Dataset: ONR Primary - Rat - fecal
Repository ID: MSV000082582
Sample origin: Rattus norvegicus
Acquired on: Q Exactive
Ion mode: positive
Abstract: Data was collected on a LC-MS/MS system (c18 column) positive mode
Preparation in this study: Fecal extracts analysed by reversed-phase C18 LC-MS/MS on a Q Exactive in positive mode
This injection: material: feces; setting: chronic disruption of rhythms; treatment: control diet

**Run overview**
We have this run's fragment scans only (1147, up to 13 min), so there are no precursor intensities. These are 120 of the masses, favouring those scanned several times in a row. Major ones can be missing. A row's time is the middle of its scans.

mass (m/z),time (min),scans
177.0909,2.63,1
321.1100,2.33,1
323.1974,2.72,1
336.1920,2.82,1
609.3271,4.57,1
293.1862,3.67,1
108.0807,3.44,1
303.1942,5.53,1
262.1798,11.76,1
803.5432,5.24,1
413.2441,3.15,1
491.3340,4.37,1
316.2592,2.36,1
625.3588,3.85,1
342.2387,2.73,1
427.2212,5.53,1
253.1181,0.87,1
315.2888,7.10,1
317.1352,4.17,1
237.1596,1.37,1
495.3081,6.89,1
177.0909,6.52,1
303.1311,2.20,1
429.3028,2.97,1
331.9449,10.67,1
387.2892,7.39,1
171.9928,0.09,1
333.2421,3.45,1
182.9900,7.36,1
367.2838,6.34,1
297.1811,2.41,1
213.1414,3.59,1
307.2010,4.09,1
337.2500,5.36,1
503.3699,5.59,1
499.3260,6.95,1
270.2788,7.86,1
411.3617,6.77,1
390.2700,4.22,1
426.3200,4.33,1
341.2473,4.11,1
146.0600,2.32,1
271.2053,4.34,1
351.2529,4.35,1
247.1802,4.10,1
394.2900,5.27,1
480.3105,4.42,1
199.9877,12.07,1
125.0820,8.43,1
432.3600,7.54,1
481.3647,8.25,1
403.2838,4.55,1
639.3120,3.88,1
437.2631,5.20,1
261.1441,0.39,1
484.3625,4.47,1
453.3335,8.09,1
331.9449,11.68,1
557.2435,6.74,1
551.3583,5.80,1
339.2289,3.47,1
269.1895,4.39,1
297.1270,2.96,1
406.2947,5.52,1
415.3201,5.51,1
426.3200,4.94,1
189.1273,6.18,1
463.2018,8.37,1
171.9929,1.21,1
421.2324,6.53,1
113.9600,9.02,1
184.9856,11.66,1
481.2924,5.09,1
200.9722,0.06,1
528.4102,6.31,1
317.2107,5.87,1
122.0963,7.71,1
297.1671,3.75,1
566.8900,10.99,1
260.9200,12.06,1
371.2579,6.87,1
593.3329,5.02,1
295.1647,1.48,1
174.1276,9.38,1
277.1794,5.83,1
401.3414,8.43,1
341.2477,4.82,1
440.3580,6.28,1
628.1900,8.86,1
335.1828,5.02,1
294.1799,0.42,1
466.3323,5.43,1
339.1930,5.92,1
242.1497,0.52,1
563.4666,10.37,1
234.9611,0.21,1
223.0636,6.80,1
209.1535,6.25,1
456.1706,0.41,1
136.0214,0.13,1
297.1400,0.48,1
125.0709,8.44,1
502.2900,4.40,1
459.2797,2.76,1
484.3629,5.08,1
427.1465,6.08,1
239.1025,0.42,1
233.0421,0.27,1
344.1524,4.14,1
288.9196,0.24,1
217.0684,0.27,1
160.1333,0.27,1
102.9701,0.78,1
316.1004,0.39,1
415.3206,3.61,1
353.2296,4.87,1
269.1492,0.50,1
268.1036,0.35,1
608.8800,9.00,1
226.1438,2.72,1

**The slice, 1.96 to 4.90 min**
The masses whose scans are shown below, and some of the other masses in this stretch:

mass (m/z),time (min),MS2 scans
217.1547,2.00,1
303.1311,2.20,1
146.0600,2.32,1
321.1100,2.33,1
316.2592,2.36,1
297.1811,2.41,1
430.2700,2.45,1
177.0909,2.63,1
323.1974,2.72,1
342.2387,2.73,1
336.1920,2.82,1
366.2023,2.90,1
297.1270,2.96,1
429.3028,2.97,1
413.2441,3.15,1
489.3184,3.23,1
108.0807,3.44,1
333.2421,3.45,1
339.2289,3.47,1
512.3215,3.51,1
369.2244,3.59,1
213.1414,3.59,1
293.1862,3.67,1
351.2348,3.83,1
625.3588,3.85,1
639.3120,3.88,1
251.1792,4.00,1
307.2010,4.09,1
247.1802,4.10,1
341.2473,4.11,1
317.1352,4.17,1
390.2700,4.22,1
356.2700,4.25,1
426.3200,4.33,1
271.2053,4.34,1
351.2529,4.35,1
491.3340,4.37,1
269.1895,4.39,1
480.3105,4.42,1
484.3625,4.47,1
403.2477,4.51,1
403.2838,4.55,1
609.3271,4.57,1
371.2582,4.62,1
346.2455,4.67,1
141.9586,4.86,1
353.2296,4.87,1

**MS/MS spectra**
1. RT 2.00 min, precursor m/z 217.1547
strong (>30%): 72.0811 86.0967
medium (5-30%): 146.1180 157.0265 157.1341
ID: C10H21N2O3+; most likely C10H20N2O3 as [M+H]+. No structure assigned. Estimated probability 0.89.
Chance of each structure for C10H20N2O3 [M+H]+:
  Valylvaline, CC(C)C(N)C(=O)NC(C(=O)O)C(C)C, p=8%
  2-(2-aminopentanoylamino)-3-methylbutanoic acid, CCCC(N)C(=O)NC(C(=O)O)C(C)C, p=3%
  CCOC(=O)C(NC(=O)C(C)N)C(C)C (in silico), p=3%
  other, p=86%
Peaks:
  72.0811: C4H10N+
  86.0967: C5H12N+
  146.1180: C7H16NO2+
  157.1341: C8H17N2O+

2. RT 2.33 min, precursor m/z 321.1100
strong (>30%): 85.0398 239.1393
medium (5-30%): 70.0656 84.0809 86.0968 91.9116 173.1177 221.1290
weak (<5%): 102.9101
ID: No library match. Ranked ion formulas (unconfirmed): C12H21N2O6S+ 0.09. Small ions: 173.1177 C9H17O3+, 86.0968 C5H12N+, 85.0398 C3H5N2O+, 84.0809 C5H10N+, 70.0656 C4H8N+.

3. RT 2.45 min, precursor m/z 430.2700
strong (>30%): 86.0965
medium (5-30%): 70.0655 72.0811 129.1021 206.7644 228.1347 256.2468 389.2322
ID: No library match. Ranked ion formulas (unconfirmed): C24H36N3O4+ 0.74. Top candidate: [M+H]+ of C24H35N3O4. If C24H36N3O4+: assigned product ions: 228.1347 C10H18N3O3+, 129.1021 C6H13N2O+, 86.0965 C5H12N+, 72.0811 C4H10N+, 70.0655 C4H8N+.

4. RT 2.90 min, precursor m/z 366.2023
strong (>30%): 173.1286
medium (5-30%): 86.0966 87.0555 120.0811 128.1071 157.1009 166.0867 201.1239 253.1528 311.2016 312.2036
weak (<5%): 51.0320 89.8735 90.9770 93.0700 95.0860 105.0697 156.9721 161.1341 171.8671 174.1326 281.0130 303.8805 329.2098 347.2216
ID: C18H28N3O5+; most likely C18H27N3O5 as [M+H]+. No structure assigned. Estimated probability 0.95. Likely class: Polypeptides.
Chance of each structure for C18H27N3O5 [M+H]+:
  Ser-Leu-Phe, CC(C)CC(NC(=O)C(N)CO)C(=O)NC(Cc1ccccc1)C(=O)O, p=11%
  Leu-Ser-Phe, CC(C)CC(N)C(=O)NC(CO)C(=O)NC(Cc1ccccc1)C(=O)O, p=4%
  other, p=85%
Peaks:
  86.0966: C5H12N+
  87.0555: C3H7N2O+
  95.0860: C7H11+
  120.0811: C8H10N+
  128.1071: C7H14NO+
  157.1009: C12H13+
  166.0867: C9H12NO2+
  173.1286: C8H17N2O2+
  201.1239: C9H17N2O3+

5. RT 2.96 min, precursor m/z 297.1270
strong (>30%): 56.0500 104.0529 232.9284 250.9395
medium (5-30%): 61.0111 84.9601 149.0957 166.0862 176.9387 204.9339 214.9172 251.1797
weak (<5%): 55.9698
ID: [M+H]+ of C14H20N2O3S; a weak lead is H-Phe-Met-OH, CSCCC(NC(=O)C(N)Cc1ccccc1)C(=O)O or something close to it. This scan alone may not settle the call. Estimated probability 0.64.
Peaks:
  56.0500: C3H6N+
  61.0111: C2H5S+
  104.0529: C4H10NS+
  149.0957: C10H13O+
  166.0862: C9H12NO2+

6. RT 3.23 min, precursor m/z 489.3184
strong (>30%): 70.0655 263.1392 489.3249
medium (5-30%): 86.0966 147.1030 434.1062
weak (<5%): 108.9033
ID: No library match. Formula: undetermined. Small ions: 86.0966 C5H12N+, 70.0655 C4H8N+. Commonly read as 86.0966 (leucine or isoleucine immonium), 70.0655 (proline immonium), though other structures fit.

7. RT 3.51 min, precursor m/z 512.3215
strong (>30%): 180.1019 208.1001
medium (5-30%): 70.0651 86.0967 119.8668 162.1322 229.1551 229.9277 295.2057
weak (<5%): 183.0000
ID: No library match. Formula: undetermined. Small ions: 86.0967 C5H12N+, 70.0651 C4H8N+.

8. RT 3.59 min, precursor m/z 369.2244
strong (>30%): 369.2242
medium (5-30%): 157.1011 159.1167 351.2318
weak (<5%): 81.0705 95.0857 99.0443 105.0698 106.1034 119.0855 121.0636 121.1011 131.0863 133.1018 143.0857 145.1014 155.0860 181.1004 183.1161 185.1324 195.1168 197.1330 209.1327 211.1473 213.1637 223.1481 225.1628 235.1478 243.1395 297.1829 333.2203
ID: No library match. Formula: undetermined. Small ions: 159.1167 C12H15+, 157.1011 C12H13+, 155.0860 C12H11+, 145.1014 C11H13+, 143.0857 C11H11+, 133.1018 C10H13+, 131.0863 C10H11+, 121.1011 C9H13+, 119.0855 C9H11+, 105.0698 C8H9+, 99.0443 C5H7O2+, 95.0857 C7H11+, 81.0705 C6H9+.

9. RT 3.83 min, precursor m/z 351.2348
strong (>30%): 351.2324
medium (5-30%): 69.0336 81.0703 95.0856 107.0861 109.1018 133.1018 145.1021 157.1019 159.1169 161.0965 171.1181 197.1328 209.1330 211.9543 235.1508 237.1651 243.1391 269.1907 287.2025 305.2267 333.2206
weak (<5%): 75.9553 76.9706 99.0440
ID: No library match. Formula: undetermined. Small ions: 159.1169 C12H15+, 133.1018 C10H13+, 109.1018 C8H13+, 107.0861 C8H11+, 99.0440 C5H7O2+, 95.0856 C7H11+, 81.0703 C6H9+, 69.0336 C4H5O+.

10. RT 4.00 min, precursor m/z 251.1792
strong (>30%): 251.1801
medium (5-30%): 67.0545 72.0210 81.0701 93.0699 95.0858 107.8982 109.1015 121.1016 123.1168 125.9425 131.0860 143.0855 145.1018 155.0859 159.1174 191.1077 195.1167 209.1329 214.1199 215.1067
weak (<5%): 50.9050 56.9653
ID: Tentative composition C19H23+. Estimated probability 0.79.
Chance of each structure for C19H22 [M+H]+:
  C=CC(C)=CCC1=C(C)CCC(c2ccccc2)=C1, p=9%
  C=C1C2C=C3CC4C5C(C6C=C6C)CC(C2)C4(C)C135, p=4%
  other, p=87%
Peaks:
  67.0545: C5H7+
  81.0701: C6H9+
  93.0699: C7H9+
  95.0858: C7H11+
  109.1015: C8H13+
  121.1016: C9H13+
  123.1168: C9H15+
  131.0860: C10H11+
  143.0855: C11H11+
  145.1018: C11H13+
  155.0859: C12H11+
  159.1174: C12H15+
  195.1167: C15H15+
  209.1329: C16H17+
  251.1801: C19H23+ (precursor)

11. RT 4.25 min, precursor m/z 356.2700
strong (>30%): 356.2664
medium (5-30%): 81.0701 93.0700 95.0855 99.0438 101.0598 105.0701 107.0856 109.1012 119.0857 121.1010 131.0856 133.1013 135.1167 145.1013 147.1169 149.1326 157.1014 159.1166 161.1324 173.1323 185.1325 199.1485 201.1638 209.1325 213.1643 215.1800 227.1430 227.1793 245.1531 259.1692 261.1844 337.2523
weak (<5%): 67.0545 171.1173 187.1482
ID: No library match. Ranked ion formulas (unconfirmed): C22H34N3O+ 0.28. Small ions: 173.1323 C13H17+, 171.1173 C13H15+, 161.1324 C12H17+, 159.1166 C12H15+, 157.1014 C12H13+, 149.1326 C11H17+, 147.1169 C11H15+, 145.1013 C11H13+, 135.1167 C10H15+, 133.1013 C10H13+, 131.0856 C10H11+, 121.1010 C9H13+, 119.0857 C9H11+, 109.1012 C8H13+, 107.0856 C8H11+, 105.0701 C8H9+, 101.0598 C5H9O2+, 95.0855 C7H11+, 93.0700 C7H9+, 81.0701 C6H9+, 67.0545 C5H7+.

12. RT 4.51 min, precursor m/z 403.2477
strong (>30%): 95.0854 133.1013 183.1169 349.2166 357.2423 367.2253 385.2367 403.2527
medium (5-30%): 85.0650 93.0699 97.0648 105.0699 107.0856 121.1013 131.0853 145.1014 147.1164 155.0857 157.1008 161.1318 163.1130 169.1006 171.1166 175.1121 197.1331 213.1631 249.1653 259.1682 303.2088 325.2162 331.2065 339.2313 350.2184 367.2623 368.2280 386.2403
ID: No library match. Formula: undetermined. Precursor loses H2O to 385.2367, CH2O2 to 357.2423, 3 H2O to 349.2166, CH2O2 + H2O to 339.2313. Small ions: 171.1166 C13H15+, 169.1006 C13H13+, 157.1008 C12H13+, 155.0857 C12H11+, 147.1164 C11H15+, 145.1014 C11H13+, 133.1013 C10H13+, 131.0853 C10H11+, 121.1013 C9H13+, 107.0856 C8H11+, 105.0699 C8H9+, 97.0648 C6H9O+, 95.0854 C7H11+, 93.0699 C7H9+, 85.0650 C5H9O+.

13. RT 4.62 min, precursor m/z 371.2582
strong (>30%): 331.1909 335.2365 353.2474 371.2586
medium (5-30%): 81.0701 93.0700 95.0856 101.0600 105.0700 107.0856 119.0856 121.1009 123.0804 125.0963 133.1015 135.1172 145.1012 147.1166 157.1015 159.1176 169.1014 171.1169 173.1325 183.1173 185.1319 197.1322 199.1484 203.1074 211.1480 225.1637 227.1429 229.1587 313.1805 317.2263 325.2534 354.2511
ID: C24H35O3+; most likely C24H38O5 as [M+H-2H2O]+. No structure assigned. Estimated probability 0.77. Likely class: Steroids and steroid derivatives.
Chance of each structure for C24H38O5 [M+H-2H2O]+:
  CC(CCC(=O)O)C1CCC2C3C(=CC(O)C12C)C1(C)CCC(O)CC1CC3O, p=12%
  CC(CCC(=O)O)C1CCC2C3C(=O)C(O)C4CC(O)CCC4(C)C3CCC12C, p=10%
  CC(CCC(=O)O)C1CCC2C3C(O)C=C4CC(O)CCC4(C)C3C(O)CC12C, p=3%
  other, p=75%
Peaks:
  81.0701: C6H9+
  93.0700: C7H9+
  95.0856: C7H11+
  101.0600: C5H9O2+
  105.0700: C8H9+
  107.0856: C8H11+
  119.0856: C9H11+
  121.1009: C9H13+
  123.0804: C8H11O+
  125.0963: C8H13O+
  133.1015: C10H13+
  135.1172: C10H15+
  145.1012: C11H13+
  147.1166: C11H15+
  157.1015: C12H13+
  159.1176: C12H15+
  169.1014: C13H13+
  171.1169: C13H15+
  173.1325: C13H17+
  183.1173: C14H15+
  185.1319: C14H17+
  197.1322: C15H17+
  199.1484: C15H19+
  203.1074: C13H15O2+
  211.1480: C16H19+
  225.1637: C17H21+
  227.1429: C16H19O+
  229.1587: C16H21O+
  313.1805: C20H25O3+
  317.2263: C24H29+
  325.2534: C23H33O+
  335.2365: C24H31O+
  353.2474: C24H33O2+
  371.2586: C24H35O3+ (precursor)

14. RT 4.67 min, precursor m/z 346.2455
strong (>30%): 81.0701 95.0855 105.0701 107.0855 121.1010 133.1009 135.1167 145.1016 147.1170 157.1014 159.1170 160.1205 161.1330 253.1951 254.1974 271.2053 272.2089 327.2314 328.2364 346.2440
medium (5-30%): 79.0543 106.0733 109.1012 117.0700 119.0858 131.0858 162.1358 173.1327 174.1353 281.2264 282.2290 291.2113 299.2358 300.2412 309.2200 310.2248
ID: Tentative composition C22H33O3+. What was isolated is the M+1 isotope of that ion. Estimated probability 0.55.

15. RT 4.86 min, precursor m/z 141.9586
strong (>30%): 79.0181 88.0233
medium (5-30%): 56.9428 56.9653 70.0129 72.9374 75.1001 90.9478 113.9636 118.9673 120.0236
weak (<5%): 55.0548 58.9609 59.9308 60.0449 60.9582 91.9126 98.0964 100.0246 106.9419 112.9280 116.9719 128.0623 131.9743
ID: Likely inorganic or metal-containing ion. Estimated probability 0.80.

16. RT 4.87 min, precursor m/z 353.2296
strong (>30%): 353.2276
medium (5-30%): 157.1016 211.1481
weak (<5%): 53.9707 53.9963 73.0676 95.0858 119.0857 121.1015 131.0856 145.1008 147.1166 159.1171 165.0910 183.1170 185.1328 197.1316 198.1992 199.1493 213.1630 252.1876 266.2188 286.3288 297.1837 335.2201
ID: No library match. Ranked ion formulas (unconfirmed): C18H34NaO5+ 0.16. Precursor loses H2O to 335.2201. Small ions: 159.1171 C12H15+, 157.1016 C12H13+, 147.1166 C11H15+, 145.1008 C11H13+, 131.0856 C10H11+, 121.1015 C9H13+, 119.0857 C9H11+, 95.0858 C7H11+.

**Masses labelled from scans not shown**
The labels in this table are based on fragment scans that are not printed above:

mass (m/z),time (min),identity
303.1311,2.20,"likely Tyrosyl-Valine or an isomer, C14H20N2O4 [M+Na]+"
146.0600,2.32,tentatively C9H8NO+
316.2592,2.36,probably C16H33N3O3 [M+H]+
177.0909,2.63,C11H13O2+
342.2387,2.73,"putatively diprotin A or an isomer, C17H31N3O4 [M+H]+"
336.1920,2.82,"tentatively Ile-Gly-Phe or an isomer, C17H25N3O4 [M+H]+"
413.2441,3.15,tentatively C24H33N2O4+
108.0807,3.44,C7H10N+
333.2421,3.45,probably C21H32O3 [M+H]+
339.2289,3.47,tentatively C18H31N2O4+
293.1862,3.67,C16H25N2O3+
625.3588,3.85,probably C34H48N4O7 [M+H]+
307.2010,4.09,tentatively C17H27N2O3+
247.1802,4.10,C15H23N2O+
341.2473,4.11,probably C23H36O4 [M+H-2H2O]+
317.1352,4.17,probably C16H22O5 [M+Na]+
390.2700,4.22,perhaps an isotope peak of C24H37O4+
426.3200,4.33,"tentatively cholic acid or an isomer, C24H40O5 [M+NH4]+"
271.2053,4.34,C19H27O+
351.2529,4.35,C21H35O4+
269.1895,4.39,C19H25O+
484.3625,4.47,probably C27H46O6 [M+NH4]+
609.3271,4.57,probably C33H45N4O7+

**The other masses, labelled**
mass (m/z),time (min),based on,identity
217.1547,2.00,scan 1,probably C10H20N2O3 [M+H]+
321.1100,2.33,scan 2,unknown
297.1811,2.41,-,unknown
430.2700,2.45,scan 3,unknown
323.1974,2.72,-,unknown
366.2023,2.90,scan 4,probably C18H27N3O5 [M+H]+
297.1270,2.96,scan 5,"tentatively H-Phe-Met-OH or an isomer, C14H20N2O3S [M+H]+"
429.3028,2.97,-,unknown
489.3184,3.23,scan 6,unknown
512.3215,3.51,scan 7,unknown
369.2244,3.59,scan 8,unknown
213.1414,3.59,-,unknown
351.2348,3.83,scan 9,unknown
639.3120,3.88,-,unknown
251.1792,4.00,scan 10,tentatively C19H23+
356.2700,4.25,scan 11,unknown
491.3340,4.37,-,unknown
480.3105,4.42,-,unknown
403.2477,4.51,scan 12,unknown
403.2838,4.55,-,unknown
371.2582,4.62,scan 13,probably C24H38O5 [M+H-2H2O]+
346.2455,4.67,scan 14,perhaps an isotope peak of C22H33O3+
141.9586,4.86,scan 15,probably an inorganic or metal-containing ion
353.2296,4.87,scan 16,unknown